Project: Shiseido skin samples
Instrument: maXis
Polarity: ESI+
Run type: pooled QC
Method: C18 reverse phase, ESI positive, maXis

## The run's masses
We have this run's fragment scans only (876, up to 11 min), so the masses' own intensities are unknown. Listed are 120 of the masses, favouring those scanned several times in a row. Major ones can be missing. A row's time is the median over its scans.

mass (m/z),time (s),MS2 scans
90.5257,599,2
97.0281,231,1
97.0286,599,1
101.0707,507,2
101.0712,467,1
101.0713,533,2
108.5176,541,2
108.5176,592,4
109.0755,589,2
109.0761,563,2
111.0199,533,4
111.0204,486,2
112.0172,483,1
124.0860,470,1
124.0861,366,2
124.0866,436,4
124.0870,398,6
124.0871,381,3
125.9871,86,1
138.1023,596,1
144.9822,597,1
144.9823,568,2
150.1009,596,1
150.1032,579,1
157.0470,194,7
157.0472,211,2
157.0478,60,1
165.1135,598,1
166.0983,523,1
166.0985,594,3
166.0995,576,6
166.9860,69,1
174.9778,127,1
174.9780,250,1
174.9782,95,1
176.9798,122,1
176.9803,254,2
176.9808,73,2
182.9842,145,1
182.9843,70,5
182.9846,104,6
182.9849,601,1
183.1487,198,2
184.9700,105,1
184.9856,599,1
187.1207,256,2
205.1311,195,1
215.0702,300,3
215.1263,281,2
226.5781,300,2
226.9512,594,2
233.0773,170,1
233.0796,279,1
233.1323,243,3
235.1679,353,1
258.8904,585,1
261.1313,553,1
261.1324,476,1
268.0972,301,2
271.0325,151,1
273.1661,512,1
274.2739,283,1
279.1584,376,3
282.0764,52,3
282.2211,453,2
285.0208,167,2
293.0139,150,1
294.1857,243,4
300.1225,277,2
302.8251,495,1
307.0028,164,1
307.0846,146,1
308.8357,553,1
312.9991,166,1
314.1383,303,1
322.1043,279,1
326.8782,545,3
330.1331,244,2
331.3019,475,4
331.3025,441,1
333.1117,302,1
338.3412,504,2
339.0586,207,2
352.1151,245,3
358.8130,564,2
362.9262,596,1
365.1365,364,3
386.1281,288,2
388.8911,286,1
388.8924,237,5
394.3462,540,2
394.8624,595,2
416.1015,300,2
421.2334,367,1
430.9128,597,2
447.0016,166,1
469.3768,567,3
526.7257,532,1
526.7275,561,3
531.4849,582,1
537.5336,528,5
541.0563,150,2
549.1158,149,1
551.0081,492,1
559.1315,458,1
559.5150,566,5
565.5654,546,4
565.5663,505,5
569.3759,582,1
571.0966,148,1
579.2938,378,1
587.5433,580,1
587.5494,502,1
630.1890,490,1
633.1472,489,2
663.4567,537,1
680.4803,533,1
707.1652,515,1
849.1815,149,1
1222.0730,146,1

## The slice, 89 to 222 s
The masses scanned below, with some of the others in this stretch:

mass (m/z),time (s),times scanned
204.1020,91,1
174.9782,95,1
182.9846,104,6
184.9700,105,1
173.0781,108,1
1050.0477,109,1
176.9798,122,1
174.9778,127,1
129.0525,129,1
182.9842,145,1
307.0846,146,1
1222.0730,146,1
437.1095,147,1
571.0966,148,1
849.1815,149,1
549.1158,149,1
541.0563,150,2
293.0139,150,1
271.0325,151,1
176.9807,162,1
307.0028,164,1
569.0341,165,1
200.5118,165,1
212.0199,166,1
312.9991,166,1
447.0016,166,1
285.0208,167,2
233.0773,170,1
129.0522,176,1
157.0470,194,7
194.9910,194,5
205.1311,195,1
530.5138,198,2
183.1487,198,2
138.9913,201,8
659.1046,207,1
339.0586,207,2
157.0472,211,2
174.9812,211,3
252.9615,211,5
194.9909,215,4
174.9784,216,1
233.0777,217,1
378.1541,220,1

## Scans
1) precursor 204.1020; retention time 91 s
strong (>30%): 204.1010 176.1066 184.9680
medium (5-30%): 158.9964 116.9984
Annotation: Best ion formula, uncertain: C12H14NO2+.

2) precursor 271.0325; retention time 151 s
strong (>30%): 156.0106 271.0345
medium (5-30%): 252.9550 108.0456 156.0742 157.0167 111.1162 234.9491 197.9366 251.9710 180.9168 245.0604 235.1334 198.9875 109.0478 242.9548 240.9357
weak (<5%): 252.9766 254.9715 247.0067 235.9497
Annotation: [M+H]+ of C9H10N4O2S2, probably sulfamethizole, Cc1nnc(NS(=O)(=O)c2ccc(N)cc2)s1. Estimated probability 0.79. Class: Benzene and substituted derivatives.
Peak assignments:
108.0456 = C6H6NO+
156.0106 = C6H6NO2S+ from *S(=O)(=O)c1ccc(N)cc1
271.0345 = C9H11N4O2S2+ (precursor)
Candidates for C9H10N4O2S2 [M+H]+, with the chance of each:
sulfamethizole, Cc1nnc(NS(=O)(=O)c2ccc(N)cc2)s1, p=79%
something else, p=21%

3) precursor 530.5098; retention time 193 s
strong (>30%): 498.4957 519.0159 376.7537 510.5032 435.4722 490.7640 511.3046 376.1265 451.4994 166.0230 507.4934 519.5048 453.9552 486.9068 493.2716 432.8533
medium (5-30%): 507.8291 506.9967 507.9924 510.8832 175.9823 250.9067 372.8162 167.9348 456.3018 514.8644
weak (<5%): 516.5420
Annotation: Precursor loses HF to 510.5032. No formula scored well. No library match.

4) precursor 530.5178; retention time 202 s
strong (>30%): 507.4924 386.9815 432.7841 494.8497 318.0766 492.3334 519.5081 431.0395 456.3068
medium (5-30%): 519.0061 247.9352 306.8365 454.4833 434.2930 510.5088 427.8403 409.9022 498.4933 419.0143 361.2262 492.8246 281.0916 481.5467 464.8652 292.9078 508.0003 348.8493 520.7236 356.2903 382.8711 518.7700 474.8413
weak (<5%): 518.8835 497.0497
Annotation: Precursor loses HF to 510.5088, CH4O to 498.4933. No formula scored well. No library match.

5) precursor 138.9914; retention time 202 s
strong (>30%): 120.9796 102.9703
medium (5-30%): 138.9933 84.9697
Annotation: Probably not a sample metabolite as such: calcium adduct ion, CaCH7O5+. Estimated probability 0.79.

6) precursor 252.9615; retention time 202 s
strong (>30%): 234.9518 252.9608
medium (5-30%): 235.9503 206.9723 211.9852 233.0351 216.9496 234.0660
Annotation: Reads as inorganic or metal-containing ion. This scan alone may not settle the call. Estimated probability 0.78.

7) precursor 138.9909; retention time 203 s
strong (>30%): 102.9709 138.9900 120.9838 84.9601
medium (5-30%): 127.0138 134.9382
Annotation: Probably not a sample metabolite as such: calcium adduct ion, CaCH7O5+. Estimated probability 0.79.

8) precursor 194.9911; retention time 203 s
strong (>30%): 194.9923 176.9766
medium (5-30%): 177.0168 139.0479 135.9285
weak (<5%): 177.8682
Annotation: Reads as inorganic or metal-containing ion. This scan alone may not settle the call. Estimated probability 0.78.

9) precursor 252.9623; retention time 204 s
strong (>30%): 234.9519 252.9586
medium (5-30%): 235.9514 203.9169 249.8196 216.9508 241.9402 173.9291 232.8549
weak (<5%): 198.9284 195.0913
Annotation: Reads as inorganic or metal-containing ion. Estimated probability 0.80.

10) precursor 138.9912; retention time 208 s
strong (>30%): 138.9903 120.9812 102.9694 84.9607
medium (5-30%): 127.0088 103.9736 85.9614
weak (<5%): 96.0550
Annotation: Probably not a sample metabolite as such: calcium adduct ion, CaCH7O5+. Estimated probability 0.79.

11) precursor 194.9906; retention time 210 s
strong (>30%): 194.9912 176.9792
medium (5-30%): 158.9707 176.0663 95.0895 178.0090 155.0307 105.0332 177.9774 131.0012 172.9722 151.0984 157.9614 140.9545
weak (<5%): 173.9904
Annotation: Best ion formula, uncertain: C6H4NaO6+. This scan alone may not settle the call.

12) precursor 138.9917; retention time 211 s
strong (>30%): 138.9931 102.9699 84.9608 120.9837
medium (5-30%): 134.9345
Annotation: Probably not a sample metabolite as such: calcium adduct ion, CaCH7O5+. Estimated probability 0.79.

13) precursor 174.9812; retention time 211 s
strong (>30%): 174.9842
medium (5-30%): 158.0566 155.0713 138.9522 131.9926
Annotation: Reads as inorganic or metal-containing ion. This scan alone may not settle the call. Estimated probability 0.56.

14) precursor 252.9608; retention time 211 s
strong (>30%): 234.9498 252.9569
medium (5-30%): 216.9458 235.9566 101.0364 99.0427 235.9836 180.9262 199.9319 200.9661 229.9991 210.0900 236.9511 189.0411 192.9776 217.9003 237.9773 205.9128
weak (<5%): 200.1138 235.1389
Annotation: Reads as inorganic or metal-containing ion. This scan alone may not settle the call. Estimated probability 0.76.

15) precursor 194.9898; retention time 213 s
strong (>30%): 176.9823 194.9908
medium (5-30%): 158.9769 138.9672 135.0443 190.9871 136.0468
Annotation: Reads as inorganic or metal-containing ion. Estimated probability 0.80.

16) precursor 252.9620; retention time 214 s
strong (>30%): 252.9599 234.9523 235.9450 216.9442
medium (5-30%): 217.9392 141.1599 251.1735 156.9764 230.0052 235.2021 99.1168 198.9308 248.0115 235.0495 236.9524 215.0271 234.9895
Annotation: Reads as inorganic or metal-containing ion. This scan alone may not settle the call. Estimated probability 0.77.

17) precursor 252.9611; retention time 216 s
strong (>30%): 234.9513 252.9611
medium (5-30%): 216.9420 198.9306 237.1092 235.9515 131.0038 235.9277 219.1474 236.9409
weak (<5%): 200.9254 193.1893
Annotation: Reads as inorganic or metal-containing ion. Estimated probability 0.80.

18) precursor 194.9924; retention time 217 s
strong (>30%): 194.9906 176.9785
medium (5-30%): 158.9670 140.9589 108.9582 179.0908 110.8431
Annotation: Reads as inorganic or metal-containing ion. Estimated probability 0.80.

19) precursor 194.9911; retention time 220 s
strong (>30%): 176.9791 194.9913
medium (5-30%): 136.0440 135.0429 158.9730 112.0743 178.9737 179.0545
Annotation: Best ion formula, uncertain: C6H4NaO6+. This scan alone may not settle the call.

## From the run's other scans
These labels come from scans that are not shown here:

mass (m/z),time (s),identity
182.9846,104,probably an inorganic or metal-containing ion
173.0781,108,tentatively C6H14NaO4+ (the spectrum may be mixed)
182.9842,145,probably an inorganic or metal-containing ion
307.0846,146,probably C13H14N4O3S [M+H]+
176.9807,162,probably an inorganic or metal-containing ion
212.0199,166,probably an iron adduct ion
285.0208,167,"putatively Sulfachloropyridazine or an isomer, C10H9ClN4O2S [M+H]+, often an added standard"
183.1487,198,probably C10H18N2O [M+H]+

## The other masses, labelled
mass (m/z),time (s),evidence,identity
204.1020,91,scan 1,tentatively C12H14NO2+
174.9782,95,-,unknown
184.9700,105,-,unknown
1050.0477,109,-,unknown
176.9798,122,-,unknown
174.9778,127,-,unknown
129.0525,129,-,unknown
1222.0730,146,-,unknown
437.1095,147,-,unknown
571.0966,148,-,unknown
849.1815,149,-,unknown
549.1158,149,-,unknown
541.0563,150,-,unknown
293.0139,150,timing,"probably [M+Na]+ of the molecule that gives 271.0325 (likely sulfamethizole), often an added standard"
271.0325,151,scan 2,"likely sulfamethizole, C9H10N4O2S2 [M+H]+, often an added standard"
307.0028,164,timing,"probably [M+Na]+ of the molecule that gives 285.0208 (putatively Sulfachloropyridazine or an isomer), often an added standard"
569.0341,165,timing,"probably [2M+H]+ of the molecule that gives 285.0208 (putatively Sulfachloropyridazine or an isomer), often an added standard"
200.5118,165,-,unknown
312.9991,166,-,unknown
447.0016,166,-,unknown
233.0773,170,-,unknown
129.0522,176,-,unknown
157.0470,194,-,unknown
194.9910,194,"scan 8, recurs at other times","probably an inorganic or metal-containing ion (perhaps background, or a peak's tail)"
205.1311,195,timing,probably [M+Na]+ of the molecule that gives 183.1487 (C10H18N2O)
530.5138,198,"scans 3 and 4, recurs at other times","unknown (perhaps background, or a peak's tail)"
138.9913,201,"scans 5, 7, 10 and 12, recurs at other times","probably a calcium adduct ion (perhaps background, or a peak's tail)"
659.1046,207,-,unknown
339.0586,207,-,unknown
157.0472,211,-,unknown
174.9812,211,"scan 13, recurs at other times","probably an inorganic or metal-containing ion (perhaps background, or a peak's tail)"
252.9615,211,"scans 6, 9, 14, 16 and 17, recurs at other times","probably an inorganic or metal-containing ion (perhaps background, or a peak's tail)"
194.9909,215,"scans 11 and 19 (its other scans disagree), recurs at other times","tentatively C6H4NaO6+ (perhaps background, or a peak's tail)"
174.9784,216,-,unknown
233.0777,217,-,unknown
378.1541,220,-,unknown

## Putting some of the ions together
- At 151 s, 2 masses probably come from one molecule, likely sulfamethizole (C9H10N4O2S2), often an added standard: 271.0325 [M+H]+ and 293.0139 [M+Na]+.
- At 167 s, 3 masses probably come from one molecule, putatively Sulfachloropyridazine or an isomer (C10H9ClN4O2S), often an added standard: 285.0208 [M+H]+, 307.0028 [M+Na]+ and 569.0341 [2M+H]+.
- At 198 s, 2 masses probably come from one molecule, C10H18N2O: 183.1487 [M+H]+ and 205.1311 [M+Na]+.